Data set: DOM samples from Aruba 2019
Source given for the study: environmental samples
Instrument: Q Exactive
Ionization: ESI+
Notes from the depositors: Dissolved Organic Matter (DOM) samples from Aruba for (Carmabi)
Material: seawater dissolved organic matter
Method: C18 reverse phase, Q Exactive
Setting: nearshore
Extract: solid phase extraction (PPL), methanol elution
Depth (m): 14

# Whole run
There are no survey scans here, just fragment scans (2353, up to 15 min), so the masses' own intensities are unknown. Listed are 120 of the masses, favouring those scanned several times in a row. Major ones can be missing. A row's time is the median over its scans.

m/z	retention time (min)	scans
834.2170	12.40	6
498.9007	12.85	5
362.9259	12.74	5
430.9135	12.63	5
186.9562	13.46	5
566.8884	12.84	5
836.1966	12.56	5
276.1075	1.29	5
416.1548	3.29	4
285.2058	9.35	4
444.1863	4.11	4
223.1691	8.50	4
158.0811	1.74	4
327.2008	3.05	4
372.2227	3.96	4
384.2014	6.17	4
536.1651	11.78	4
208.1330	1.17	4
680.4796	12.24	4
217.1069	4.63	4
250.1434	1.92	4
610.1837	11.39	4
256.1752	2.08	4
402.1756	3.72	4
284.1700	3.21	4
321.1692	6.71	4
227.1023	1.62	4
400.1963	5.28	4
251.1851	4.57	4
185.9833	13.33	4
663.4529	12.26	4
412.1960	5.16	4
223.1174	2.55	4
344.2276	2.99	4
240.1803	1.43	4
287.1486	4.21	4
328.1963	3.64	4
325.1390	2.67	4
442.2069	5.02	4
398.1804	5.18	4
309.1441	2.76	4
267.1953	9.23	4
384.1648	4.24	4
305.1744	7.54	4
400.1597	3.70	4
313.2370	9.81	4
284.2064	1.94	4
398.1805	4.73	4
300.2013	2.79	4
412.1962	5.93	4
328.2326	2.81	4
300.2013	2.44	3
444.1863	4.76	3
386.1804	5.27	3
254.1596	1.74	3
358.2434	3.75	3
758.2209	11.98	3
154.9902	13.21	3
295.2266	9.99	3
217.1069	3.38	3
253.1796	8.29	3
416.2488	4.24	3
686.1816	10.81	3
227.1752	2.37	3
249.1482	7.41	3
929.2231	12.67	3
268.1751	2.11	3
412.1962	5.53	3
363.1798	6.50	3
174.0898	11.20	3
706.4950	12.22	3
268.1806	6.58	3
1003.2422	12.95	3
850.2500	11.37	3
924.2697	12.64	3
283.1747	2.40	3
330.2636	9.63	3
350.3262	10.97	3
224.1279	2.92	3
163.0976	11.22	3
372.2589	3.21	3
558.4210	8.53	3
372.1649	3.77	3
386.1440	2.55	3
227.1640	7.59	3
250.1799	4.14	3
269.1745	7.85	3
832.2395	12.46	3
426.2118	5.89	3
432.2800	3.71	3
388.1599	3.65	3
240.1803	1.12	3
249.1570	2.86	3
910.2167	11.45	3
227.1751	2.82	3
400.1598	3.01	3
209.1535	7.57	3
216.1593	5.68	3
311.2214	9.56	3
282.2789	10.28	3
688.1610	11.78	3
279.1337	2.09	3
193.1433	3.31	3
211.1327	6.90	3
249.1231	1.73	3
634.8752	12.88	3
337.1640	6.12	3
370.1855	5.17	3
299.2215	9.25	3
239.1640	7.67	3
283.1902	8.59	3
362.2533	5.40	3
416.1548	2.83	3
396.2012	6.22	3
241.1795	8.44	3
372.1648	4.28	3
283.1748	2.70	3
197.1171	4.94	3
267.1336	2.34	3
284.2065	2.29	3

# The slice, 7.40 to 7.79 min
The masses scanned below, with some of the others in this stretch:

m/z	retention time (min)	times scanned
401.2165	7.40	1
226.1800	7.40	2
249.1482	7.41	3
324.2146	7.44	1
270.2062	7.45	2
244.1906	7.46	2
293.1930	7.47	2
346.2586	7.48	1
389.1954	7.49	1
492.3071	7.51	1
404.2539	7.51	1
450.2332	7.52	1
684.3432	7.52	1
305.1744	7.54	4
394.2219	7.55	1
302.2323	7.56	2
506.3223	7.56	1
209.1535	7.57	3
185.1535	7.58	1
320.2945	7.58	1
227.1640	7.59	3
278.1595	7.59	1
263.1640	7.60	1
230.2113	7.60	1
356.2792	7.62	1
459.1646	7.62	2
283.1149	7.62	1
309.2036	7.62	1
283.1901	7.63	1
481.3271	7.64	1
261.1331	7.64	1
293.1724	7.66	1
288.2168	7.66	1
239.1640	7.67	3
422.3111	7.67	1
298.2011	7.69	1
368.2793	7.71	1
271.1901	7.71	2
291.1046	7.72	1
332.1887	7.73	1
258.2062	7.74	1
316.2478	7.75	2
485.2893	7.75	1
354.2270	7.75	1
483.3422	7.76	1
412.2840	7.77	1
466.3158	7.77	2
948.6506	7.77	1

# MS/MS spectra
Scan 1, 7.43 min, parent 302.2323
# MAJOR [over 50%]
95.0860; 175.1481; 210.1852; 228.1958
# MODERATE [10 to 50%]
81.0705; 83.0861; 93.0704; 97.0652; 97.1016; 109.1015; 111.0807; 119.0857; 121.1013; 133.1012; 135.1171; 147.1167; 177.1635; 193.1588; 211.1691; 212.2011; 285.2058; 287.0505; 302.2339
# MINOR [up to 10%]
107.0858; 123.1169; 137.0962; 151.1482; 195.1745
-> The ion is C16H32NO4+.
Fragment ions:
81.0705 C6H9+
83.0861 C6H11+
93.0704 C7H9+
95.0860 C7H11+
97.0652 C6H9O+
97.1016 C7H13+
107.0858 C8H11+
109.1015 C8H13+ loss of C8H19NO4
111.0807 C7H11O+ loss of C9H21NO3
119.0857 C9H11+
121.1013 C9H13+
123.1169 C9H15+ loss of C7H17NO4
133.1012 C10H13+
135.1171 C10H15+
137.0962 C9H13O+
147.1167 C11H15+
151.1482 C11H19+ loss of C5H13NO4
175.1481 C13H19+
177.1635 C13H21+
193.1588 C13H21O+
195.1745 C13H23O+ loss of C3H9NO3
210.1852 C13H24NO+ loss of C3H8O3
211.1691 C13H23O2+ loss of C3H9NO2
212.2011 C13H26NO+ loss of C3H6O3
228.1958 C13H26NO2+ loss of C3H6O2
285.2058 C16H29O4+ loss of NH3
302.2339 C16H32NO4+ precursor

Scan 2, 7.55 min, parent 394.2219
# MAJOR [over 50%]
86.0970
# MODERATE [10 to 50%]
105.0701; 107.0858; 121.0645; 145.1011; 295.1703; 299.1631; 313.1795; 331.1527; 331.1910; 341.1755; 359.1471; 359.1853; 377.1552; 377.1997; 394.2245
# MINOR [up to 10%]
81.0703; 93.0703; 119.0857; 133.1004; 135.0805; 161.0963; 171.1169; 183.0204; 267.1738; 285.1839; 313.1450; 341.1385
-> The ion is C21H32NO6+.
Fragment ions:
81.0703 C6H9+
93.0703 C7H9+
105.0701 C8H9+
107.0858 C8H11+
119.0857 C9H11+
121.0645 C8H9O+
133.1004 C10H13+
135.0805 C9H11O+
145.1011 C11H13+
161.0963 C11H13O+
171.1169 C13H15+
267.1738 C19H23O+
295.1703 C20H23O2+
313.1450 C19H21O4+
313.1795 C20H25O3+
331.1910 C20H27O4+ loss of CH5NO2
341.1755 C21H25O4+ loss of 2 H2O + NH3
359.1853 C21H27O5+ loss of H2O + NH3
394.2245 C21H32NO6+ precursor

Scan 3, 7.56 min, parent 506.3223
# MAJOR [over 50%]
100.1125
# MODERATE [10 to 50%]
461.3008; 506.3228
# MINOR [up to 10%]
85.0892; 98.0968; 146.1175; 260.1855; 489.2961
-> Ion formula probably C27H44N3O6+.
Fragment ions:
100.1125 C6H14N+
260.1855 C13H26NO4+
461.3008 C26H41N2O5+ loss of CH3NO
489.2961 C27H41N2O6+ loss of NH3
506.3228 C27H44N3O6+ precursor

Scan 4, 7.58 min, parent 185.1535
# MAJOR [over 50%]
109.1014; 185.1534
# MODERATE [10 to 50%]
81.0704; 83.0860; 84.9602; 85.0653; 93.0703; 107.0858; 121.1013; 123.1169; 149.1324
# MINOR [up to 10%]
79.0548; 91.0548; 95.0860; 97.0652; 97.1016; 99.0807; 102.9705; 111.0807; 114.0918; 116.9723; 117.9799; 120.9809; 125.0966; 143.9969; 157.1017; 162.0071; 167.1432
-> Ion C11H21O2+, likely [M+H]+ of C11H20O2; structure open.
Fragment ions:
79.0548 C6H7+
81.0704 C6H9+ loss of C5H12O2
83.0860 C6H11+ loss of C5H10O2
85.0653 C5H9O+ loss of C6H12O
93.0703 C7H9+
95.0860 C7H11+ loss of C4H10O2
97.0652 C6H9O+ loss of C5H12O
97.1016 C7H13+ loss of C4H8O2
107.0858 C8H11+
109.1014 C8H13+ loss of C3H8O2
111.0807 C7H11O+ loss of C4H10O
121.1013 C9H13+
123.1169 C9H15+ loss of C2H6O2
125.0966 C8H13O+ loss of C3H8O
149.1324 C11H17+ loss of 2 H2O
167.1432 C11H19O+ loss of H2O
185.1534 C11H21O2+ precursor

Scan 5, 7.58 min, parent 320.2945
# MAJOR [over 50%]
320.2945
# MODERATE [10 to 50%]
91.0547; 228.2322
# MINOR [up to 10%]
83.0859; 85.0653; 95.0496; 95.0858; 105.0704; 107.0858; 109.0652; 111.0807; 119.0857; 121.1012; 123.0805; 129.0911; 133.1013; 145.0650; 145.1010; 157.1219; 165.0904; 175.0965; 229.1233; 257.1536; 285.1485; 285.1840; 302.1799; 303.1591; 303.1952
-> The ion is C21H38NO+. Likely class: Benzene and substituted derivatives.
Candidates for C21H38NO [M]+, with the chance of each:
benzyl-(2-hydroxydodecyl)-dimethylazanium, CCCCCCCCCCC(O)C[N+](C)(C)Cc1ccccc1 18%
benzyl-(12-hydroxydodecyl)-dimethylazanium, C[N+](C)(CCCCCCCCCCCCO)Cc1ccccc1 12%
benzyl-(11-hydroxydodecyl)-dimethylazanium, CC(O)CCCCCCCCCC[N+](C)(C)Cc1ccccc1 5%
none of these 65%
Fragment ions:
83.0859 C6H11+
91.0547 C7H7+
111.0807 C7H11O+
145.1010 C11H13+
228.2322 C14H30NO+ loss of C7H8
320.2945 C21H38NO+ precursor

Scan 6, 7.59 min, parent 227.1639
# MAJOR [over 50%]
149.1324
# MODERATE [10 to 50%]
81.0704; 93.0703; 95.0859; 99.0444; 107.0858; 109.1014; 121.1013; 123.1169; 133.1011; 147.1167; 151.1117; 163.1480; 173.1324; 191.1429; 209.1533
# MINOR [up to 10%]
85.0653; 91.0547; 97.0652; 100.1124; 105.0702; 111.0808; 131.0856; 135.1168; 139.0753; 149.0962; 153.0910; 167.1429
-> The ion is C13H23O3+.
Fragment ions:
81.0704 C6H9+ loss of C7H14O3
85.0653 C5H9O+ loss of C8H14O2
91.0547 C7H7+
93.0703 C7H9+ loss of C6H14O3
95.0859 C7H11+ loss of C6H12O3
97.0652 C6H9O+ loss of C7H14O2
99.0444 C5H7O2+ loss of C8H16O
105.0702 C8H9+
107.0858 C8H11+ loss of C5H12O3
109.1014 C8H13+ loss of C5H10O3
111.0808 C7H11O+ loss of C6H12O2
121.1013 C9H13+ loss of C4H10O3
123.1169 C9H15+ loss of C4H8O3
131.0856 C10H11+
133.1011 C10H13+
135.1168 C10H15+ loss of C3H8O3
139.0753 C8H11O2+ loss of C5H12O
147.1167 C11H15+
149.0962 C10H13O+
149.1324 C11H17+ loss of C2H6O3
151.1117 C10H15O+ loss of C3H8O2
153.0910 C9H13O2+ loss of C4H10O
163.1480 C12H19+ loss of CH2O2 + H2O
167.1429 C11H19O+ loss of C2H4O2
173.1324 C13H17+ loss of 3 H2O
191.1429 C13H19O+ loss of 2 H2O
209.1533 C13H21O2+ loss of H2O

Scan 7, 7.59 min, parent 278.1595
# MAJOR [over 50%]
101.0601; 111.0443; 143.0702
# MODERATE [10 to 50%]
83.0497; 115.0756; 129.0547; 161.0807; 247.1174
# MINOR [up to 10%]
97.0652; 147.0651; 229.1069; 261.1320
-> The ion is C12H24NO6+. Likely class: Fatty Acyls.
Fragment ions:
83.0497 C5H7O+ loss of C7H17NO5
97.0652 C6H9O+ loss of C6H15NO5
101.0601 C5H9O2+ loss of C7H15NO4
111.0443 C6H7O2+
115.0756 C6H11O2+ loss of C6H13NO4
129.0547 C6H9O3+ loss of C6H15NO3
143.0702 C7H11O3+ loss of C5H13NO3
147.0651 C6H11O4+ loss of C6H13NO2
161.0807 C7H13O4+ loss of C5H11NO2
229.1069 C11H17O5+
247.1174 C11H19O6+ loss of CH5N

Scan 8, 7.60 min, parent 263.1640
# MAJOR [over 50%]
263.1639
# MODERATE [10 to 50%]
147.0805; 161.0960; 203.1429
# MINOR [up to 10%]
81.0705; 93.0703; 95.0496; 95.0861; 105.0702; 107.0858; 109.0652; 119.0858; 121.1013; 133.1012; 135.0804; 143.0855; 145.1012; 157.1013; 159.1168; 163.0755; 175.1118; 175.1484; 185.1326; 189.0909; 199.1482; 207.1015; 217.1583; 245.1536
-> The ion is C16H23O3+.
Fragment ions:
81.0705 C6H9+ loss of C10H14O3
93.0703 C7H9+ loss of C9H14O3
95.0496 C6H7O+ loss of C10H16O2
95.0861 C7H11+ loss of C9H12O3
105.0702 C8H9+ loss of C8H14O3
107.0858 C8H11+ loss of C8H12O3
109.0652 C7H9O+ loss of C9H14O2
119.0858 C9H11+ loss of C7H12O3
121.1013 C9H13+ loss of C7H10O3
133.1012 C10H13+ loss of C6H10O3
135.0804 C9H11O+ loss of C7H12O2
143.0855 C11H11+ loss of C5H12O3
145.1012 C11H13+ loss of C5H10O3
147.0805 C10H11O+ loss of C6H12O2
157.1013 C12H13+ loss of C4H10O3
159.1168 C12H15+ loss of C4H8O3
161.0960 C11H13O+ loss of C5H10O2
163.0755 C10H11O2+ loss of C6H12O
175.1118 C12H15O+ loss of C4H8O2
175.1484 C13H19+ loss of C3H4O3
185.1326 C14H17+ loss of C2H6O3
189.0909 C12H13O2+ loss of C4H10O
199.1482 C15H19+ loss of CH2O2 + H2O
203.1429 C14H19O+ loss of C2H4O2
207.1015 C12H15O3+ loss of C4H8
217.1583 C15H21O+ loss of CH2O2
245.1536 C16H21O2+ loss of H2O
263.1639 C16H23O3+ precursor

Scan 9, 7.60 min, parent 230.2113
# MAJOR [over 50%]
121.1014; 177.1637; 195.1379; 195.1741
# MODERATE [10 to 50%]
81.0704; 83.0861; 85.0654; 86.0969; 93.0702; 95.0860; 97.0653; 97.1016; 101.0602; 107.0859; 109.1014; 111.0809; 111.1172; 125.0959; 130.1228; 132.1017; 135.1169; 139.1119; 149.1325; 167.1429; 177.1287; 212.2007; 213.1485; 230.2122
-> Ion C13H28NO2+, likely [M+H]+ of C13H27NO2; structure open. Likely class: Fatty Acyls.
Candidates for C13H27NO2 [M+H]+, with the chance of each:
NC(=O)CCCCCCCCCCCCO (in silico) 7%
13-amino-tridecanoic acid, NCCCCCCCCCCCCC(=O)O 5%
12-aminotridecanoic acid, CC(N)CCCCCCCCCCC(=O)O 5%
none of these 83%
Fragment ions:
81.0704 C6H9+
83.0861 C6H11+ loss of C7H17NO2
85.0654 C5H9O+ loss of C8H19NO
86.0969 C5H12N+ loss of C8H16O2
93.0702 C7H9+
95.0860 C7H11+
97.0653 C6H9O+
97.1016 C7H13+ loss of C6H15NO2
101.0602 C5H9O2+ loss of C8H19N
107.0859 C8H11+
109.1014 C8H13+
111.0809 C7H11O+
111.1172 C8H15+ loss of C5H13NO2
121.1014 C9H13+
125.0959 C8H13O+
130.1228 C7H16NO+ loss of C6H12O
132.1017 C6H14NO2+ loss of C7H14
135.1169 C10H15+
149.1325 C11H17+
167.1429 C11H19O+
177.1637 C13H21+ loss of 2 H2O + NH3
195.1741 C13H23O+ loss of H2O + NH3
212.2007 C13H26NO+ loss of H2O
230.2122 C13H28NO2+ precursor

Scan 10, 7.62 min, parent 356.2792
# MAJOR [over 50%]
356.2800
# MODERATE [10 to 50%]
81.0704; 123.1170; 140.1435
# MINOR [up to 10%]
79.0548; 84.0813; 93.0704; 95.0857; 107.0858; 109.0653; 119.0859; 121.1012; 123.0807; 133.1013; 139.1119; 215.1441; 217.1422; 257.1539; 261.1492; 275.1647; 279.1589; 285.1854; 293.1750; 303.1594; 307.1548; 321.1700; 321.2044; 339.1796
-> Ion C20H38NO4+, likely [M+H]+ of C20H37NO4; structure open. Likely class: Fatty Acyls.
Fragment ions:
79.0548 C6H7+
81.0704 C6H9+
84.0813 C5H10N+
93.0704 C7H9+
95.0857 C7H11+
107.0858 C8H11+
109.0653 C7H9O+
119.0859 C9H11+
121.1012 C9H13+
123.0807 C8H11O+
123.1170 C9H15+
133.1013 C10H13+
139.1119 C9H15O+
140.1435 C9H18N+
356.2800 C20H38NO4+ precursor

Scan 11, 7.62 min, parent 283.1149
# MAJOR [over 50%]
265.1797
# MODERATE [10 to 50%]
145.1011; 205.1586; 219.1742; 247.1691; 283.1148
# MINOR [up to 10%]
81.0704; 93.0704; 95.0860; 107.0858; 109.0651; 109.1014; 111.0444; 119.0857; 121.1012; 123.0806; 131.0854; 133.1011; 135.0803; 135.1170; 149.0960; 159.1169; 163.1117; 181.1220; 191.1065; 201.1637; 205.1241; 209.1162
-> The ion is C12H20NaO6+. This ion alone may not settle the call. Much of the strong signal is not assigned to this ion.

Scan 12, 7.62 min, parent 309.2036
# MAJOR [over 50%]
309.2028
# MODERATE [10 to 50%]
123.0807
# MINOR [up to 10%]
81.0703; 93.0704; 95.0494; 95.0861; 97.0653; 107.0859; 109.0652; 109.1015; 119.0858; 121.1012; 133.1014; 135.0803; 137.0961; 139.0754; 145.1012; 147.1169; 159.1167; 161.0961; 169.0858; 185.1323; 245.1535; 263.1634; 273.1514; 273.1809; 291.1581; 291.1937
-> Mass differences fit H2O to 291.1937, C2H6O to 263.1634. Low-mass fragments fit 109.1015 C8H13+, 109.0652 C7H9O+, 107.0859 C8H11+, 97.0653 C6H9O+, 95.0861 C7H11+, 95.0494 C6H7O+, 93.0704 C7H9+, 81.0703 C6H9+.

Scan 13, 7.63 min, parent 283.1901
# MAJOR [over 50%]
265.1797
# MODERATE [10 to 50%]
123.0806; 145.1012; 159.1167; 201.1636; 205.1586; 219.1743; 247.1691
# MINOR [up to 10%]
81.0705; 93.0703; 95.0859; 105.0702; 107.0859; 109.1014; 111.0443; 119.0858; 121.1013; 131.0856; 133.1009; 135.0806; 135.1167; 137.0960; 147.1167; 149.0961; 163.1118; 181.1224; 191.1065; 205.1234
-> Ion C16H27O4+, likely [M+H]+ of C16H26O4; structure open.
Fragment ions:
93.0703 C7H9+ loss of C9H18O4
95.0859 C7H11+ loss of C9H16O4
105.0702 C8H9+ loss of C8H18O4
107.0859 C8H11+ loss of C8H16O4
109.1014 C8H13+ loss of C8H14O4
111.0443 C6H7O2+ loss of C10H20O2
119.0858 C9H11+ loss of C7H16O4
121.1013 C9H13+ loss of C7H14O4
123.0806 C8H11O+ loss of C8H16O3
131.0856 C10H11+
135.1167 C10H15+ loss of C6H12O4
145.1012 C11H13+
149.0961 C10H13O+ loss of C6H14O3
163.1118 C11H15O+ loss of C5H12O3
201.1636 C15H21+
205.1234 C13H17O2+
205.1586 C14H21O+ loss of C2H6O3
219.1743 C15H23O+ loss of CH2O2 + H2O
247.1691 C16H23O2+ loss of 2 H2O
265.1797 C16H25O3+ loss of H2O

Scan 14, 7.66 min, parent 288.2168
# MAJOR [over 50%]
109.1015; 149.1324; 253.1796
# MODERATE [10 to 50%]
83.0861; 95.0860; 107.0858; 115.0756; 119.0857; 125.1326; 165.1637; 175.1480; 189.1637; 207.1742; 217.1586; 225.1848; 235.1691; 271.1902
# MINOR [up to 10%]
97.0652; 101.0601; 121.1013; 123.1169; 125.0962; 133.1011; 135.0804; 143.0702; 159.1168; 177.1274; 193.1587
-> Ion C15H30NO4+, likely [M+NH4]+ of C15H26O4; structure open.
Fragment ions:
83.0861 C6H11+
95.0860 C7H11+ loss of C8H19NO4
97.0652 C6H9O+ loss of C9H21NO3
101.0601 C5H9O2+ loss of C10H21NO2
107.0858 C8H11+
109.1015 C8H13+ loss of C7H17NO4
115.0756 C6H11O2+ loss of C9H19NO2
119.0857 C9H11+
121.1013 C9H13+
123.1169 C9H15+ loss of C6H15NO4
125.0962 C8H13O+ loss of C7H17NO3
125.1326 C9H17+ loss of C6H13NO4
133.1011 C10H13+
135.0804 C9H11O+
143.0702 C7H11O3+ loss of C8H19NO
149.1324 C11H17+
159.1168 C12H15+
165.1637 C12H21+ loss of C3H9NO4
175.1480 C13H19+
177.1274 C12H17O+
189.1637 C14H21+
193.1587 C13H21O+
207.1742 C14H23O+
217.1586 C15H21O+
225.1848 C14H25O2+ loss of CH5NO2
235.1691 C15H23O2+ loss of 2 H2O + NH3
253.1796 C15H25O3+ loss of H2O + NH3
271.1902 C15H27O4+ loss of NH3

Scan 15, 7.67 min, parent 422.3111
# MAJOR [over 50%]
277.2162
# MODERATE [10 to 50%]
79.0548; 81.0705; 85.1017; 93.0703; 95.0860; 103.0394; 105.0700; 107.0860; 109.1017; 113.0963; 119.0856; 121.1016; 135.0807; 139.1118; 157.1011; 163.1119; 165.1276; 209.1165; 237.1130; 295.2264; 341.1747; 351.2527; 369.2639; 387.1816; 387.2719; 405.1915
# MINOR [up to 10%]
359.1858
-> Ion C21H44NO7+, likely [M+NH4]+ of C21H40O7; structure open. Likely class: Fatty Acyls.
Fragment ions:
79.0548 C6H7+
81.0705 C6H9+
85.1017 C6H13+
93.0703 C7H9+
95.0860 C7H11+
103.0394 C4H7O3+
105.0700 C8H9+
107.0860 C8H11+
109.1017 C8H13+
113.0963 C7H13O+
119.0856 C9H11+
121.1016 C9H13+
135.0807 C9H11O+
139.1118 C9H15O+
157.1011 C12H13+
163.1119 C11H15O+
165.1276 C11H17O+
277.2162 C18H29O2+
295.2264 C18H31O3+
351.2527 C21H35O4+
369.2639 C21H37O5+ loss of 2 H2O + NH3

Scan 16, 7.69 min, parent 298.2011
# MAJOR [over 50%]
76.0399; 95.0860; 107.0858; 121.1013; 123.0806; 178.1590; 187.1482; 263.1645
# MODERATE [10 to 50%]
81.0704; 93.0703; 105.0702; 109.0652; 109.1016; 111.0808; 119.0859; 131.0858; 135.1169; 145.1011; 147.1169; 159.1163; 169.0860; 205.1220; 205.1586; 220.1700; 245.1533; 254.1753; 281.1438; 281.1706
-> The ion is C16H28NO4+.
Fragment ions:
76.0399 C2H6NO2+
81.0704 C6H9+
93.0703 C7H9+
95.0860 C7H11+
105.0702 C8H9+ loss of C8H19NO4
107.0858 C8H11+ loss of C8H17NO4
109.0652 C7H9O+ loss of C9H19NO3
109.1016 C8H13+ loss of C8H15NO4
111.0808 C7H11O+ loss of C9H17NO3
119.0859 C9H11+ loss of C7H17NO4
121.1013 C9H13+ loss of C7H15NO4
123.0806 C8H11O+ loss of C8H17NO3
131.0858 C10H11+
135.1169 C10H15+ loss of C6H13NO4
145.1011 C11H13+
147.1169 C11H15+ loss of C5H13NO4
159.1163 C12H15+
169.0860 C9H13O3+ loss of C7H15NO
178.1590 C12H20N+ loss of C4H8O4
187.1482 C14H19+
205.1220 C13H17O2+
205.1586 C14H21O+ loss of C2H7NO3
220.1700 C14H22NO+ loss of C2H6O3
245.1533 C16H21O2+ loss of 2 H2O + NH3
254.1753 C14H24NO3+ loss of C2H4O
263.1645 C16H23O3+ loss of H2O + NH3

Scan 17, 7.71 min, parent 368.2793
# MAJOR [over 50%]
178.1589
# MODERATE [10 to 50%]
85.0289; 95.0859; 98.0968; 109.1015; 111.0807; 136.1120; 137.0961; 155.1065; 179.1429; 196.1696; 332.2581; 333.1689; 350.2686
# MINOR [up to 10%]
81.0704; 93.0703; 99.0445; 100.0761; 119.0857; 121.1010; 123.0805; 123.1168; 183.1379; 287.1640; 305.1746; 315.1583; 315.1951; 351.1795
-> The ion is C21H38NO4+.
Fragment ions:
81.0704 C6H9+
85.0289 C4H5O2+
93.0703 C7H9+
95.0859 C7H11+
98.0968 C6H12N+
99.0445 C5H7O2+
100.0761 C5H10NO+
109.1015 C8H13+
111.0807 C7H11O+
119.0857 C9H11+
121.1010 C9H13+
123.0805 C8H11O+
123.1168 C9H15+
136.1120 C9H14N+
137.0961 C9H13O+
155.1065 C9H15O2+
178.1589 C12H20N+ loss of C9H18O4
179.1429 C12H19O+ loss of C9H19NO3
183.1379 C11H19O2+ loss of C10H19NO2
196.1696 C12H22NO+ loss of C9H16O3
332.2581 C21H34NO2+ loss of 2 H2O
350.2686 C21H36NO3+ loss of H2O

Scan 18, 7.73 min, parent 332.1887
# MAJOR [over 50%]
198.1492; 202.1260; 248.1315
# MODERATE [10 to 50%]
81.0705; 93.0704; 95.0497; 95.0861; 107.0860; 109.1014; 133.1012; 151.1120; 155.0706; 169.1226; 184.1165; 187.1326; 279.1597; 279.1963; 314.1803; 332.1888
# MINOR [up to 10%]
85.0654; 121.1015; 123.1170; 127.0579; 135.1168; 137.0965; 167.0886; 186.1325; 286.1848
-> Ion C16H30NO4S+, likely [M+H]+ of C16H29NO4S; structure open.
Fragment ions:
81.0705 C6H9+
85.0654 C5H9O+
93.0704 C7H9+
95.0497 C6H7O+
95.0861 C7H11+
107.0860 C8H11+
109.1014 C8H13+
121.1015 C9H13+
123.1170 C9H15+
127.0579 C7H11S+
133.1012 C10H13+
135.1168 C10H15+ loss of C6H15NO4S
137.0965 C9H13O+ loss of C7H17NO3S
151.1120 C10H15O+ loss of C6H15NO3S
155.0706 C8H11O3+ loss of C8H19NOS
167.0886 C10H15S+ loss of C6H15NO4
169.1226 C10H17O2+ loss of C6H13NO2S
184.1165 C10H18NS+ loss of C6H12O4
187.1326 C10H19O3+ loss of C6H11NOS
198.1492 C11H20NO2+ loss of C5H10O2S
202.1260 C10H20NOS+ loss of C6H10O3
248.1315 C11H22NO3S+ loss of C5H8O
286.1848 C15H28NO2S+ loss of CH2O2
332.1888 C16H30NO4S+ precursor

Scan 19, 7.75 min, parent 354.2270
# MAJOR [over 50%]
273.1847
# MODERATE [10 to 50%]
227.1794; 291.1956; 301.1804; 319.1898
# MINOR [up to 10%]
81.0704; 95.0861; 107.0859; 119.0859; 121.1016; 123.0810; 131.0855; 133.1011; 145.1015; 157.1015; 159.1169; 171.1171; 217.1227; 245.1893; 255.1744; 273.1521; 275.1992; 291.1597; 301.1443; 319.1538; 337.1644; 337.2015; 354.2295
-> Ion C19H32NO5+, likely [M+NH4]+ of C19H28O5; structure open.
Fragment ions:
95.0861 C7H11+
121.1016 C9H13+
145.1015 C11H13+
171.1171 C13H15+
227.1794 C17H23+
255.1744 C18H23O+
273.1847 C18H25O2+
291.1597 C17H23O4+
291.1956 C18H27O3+ loss of CH5NO2
301.1804 C19H25O3+ loss of 2 H2O + NH3
319.1898 C19H27O4+ loss of H2O + NH3
337.2015 C19H29O5+ loss of NH3
354.2295 C19H32NO5+ precursor

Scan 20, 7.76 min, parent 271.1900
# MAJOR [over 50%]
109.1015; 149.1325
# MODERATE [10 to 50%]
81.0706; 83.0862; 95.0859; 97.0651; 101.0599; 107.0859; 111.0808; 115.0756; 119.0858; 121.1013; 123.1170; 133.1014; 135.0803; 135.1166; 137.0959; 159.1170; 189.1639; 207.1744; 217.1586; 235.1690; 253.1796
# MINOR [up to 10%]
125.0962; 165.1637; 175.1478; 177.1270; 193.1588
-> Comes out with scan 14, and together they fit one molecule, C15H26O4, as [M+NH4]+ there and [M+H]+ here. The ion is then C15H27O4+.
Fragment ions:
81.0706 C6H9+ loss of C9H18O4
83.0862 C6H11+ loss of C9H16O4
95.0859 C7H11+ loss of C8H16O4
97.0651 C6H9O+ loss of C9H18O3
101.0599 C5H9O2+ loss of C10H18O2
107.0859 C8H11+ loss of C7H16O4
109.1015 C8H13+ loss of C7H14O4
111.0808 C7H11O+ loss of C8H16O3
115.0756 C6H11O2+ loss of C9H16O2
119.0858 C9H11+
121.1013 C9H13+ loss of C6H14O4
123.1170 C9H15+ loss of C6H12O4
125.0962 C8H13O+ loss of C7H14O3
133.1014 C10H13+
135.0803 C9H11O+
135.1166 C10H15+ loss of C5H12O4
137.0959 C9H13O+ loss of C6H14O3
149.1325 C11H17+ loss of C4H10O4
159.1170 C12H15+
165.1637 C12H21+ loss of C3H6O4
175.1478 C13H19+
177.1270 C12H17O+
189.1639 C14H21+
193.1588 C13H21O+ loss of C2H6O3
207.1744 C14H23O+ loss of CH2O2 + H2O
217.1586 C15H21O+ loss of 3 H2O
235.1690 C15H23O2+ loss of 2 H2O
253.1796 C15H25O3+ loss of H2O

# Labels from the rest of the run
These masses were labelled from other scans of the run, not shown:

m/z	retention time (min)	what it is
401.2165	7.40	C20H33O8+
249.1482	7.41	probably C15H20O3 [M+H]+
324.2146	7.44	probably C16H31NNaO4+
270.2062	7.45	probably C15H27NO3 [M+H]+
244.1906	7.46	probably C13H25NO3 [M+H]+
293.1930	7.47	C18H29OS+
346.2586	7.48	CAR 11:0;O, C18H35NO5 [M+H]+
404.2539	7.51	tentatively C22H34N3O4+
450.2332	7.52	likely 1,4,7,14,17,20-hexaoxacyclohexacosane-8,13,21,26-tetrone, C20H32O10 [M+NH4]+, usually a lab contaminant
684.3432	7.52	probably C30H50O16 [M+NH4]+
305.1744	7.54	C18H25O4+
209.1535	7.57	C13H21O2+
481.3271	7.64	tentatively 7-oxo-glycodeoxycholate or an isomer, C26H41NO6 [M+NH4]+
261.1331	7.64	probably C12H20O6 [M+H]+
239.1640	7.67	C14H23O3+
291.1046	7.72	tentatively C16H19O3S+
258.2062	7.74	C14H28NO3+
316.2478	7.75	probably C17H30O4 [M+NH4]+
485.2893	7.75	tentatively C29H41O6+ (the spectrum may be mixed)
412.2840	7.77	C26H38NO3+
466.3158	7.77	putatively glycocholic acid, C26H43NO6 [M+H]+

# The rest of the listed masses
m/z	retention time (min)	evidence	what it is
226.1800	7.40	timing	probably [M+H-H2O]+ of the molecule that gives 244.1906 (C13H25NO3)
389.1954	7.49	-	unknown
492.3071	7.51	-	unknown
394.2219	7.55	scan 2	C21H32NO6+
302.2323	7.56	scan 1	C16H32NO4+
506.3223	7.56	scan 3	tentatively C27H44N3O6+
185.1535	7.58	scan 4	probably C11H20O2 [M+H]+
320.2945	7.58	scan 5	C21H38NO+
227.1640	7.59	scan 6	C13H23O3+
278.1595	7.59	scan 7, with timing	probably [M+NH4]+ of the molecule that gives 261.1331 (C12H20O6)
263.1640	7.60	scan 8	C16H23O3+
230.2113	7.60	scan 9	probably C13H27NO2 [M+H]+
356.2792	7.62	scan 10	probably C20H37NO4 [M+H]+
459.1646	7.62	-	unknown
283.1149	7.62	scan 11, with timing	probably [M+Na]+ of the molecule that gives 261.1331 (C12H20O6)
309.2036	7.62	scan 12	unknown
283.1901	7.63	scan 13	probably C16H26O4 [M+H]+
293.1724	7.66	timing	probably [M+Na]+ of the molecule that gives 271.1901 (C15H26O4)
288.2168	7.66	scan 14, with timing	probably [M+NH4]+ of the molecule that gives 271.1901 (C15H26O4)
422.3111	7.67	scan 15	probably C21H40O7 [M+NH4]+
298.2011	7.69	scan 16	C16H28NO4+
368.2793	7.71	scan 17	C21H38NO4+
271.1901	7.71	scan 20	probably C15H26O4 [M+H]+
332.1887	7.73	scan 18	probably C16H29NO4S [M+H]+
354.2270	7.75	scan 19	probably C19H28O5 [M+NH4]+
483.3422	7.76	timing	probably [M+NH4]+ of the molecule that gives 466.3158 (putatively glycocholic acid)
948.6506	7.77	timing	probably [2M+NH4]+ of the molecule that gives 466.3158 (putatively glycocholic acid)

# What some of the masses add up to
- At 7.46 min, 2 masses probably come from one molecule, C13H25NO3: 244.1906 [M+H]+ and 226.1800 [M+H-H2O]+.
- At 7.64 min, 3 masses probably come from one molecule, C12H20O6: 261.1331 [M+H]+, 283.1149 [M+Na]+ and 278.1595 [M+NH4]+.
- At 7.71 min, 3 masses probably come from one molecule, C15H26O4: 271.1901 [M+H]+, 293.1724 [M+Na]+ and 288.2168 [M+NH4]+.
- At 7.77 min, 3 masses probably come from one molecule, putatively glycocholic acid (C26H43NO6): 466.3158 [M+H]+, 483.3422 [M+NH4]+ and 948.6506 [2M+NH4]+.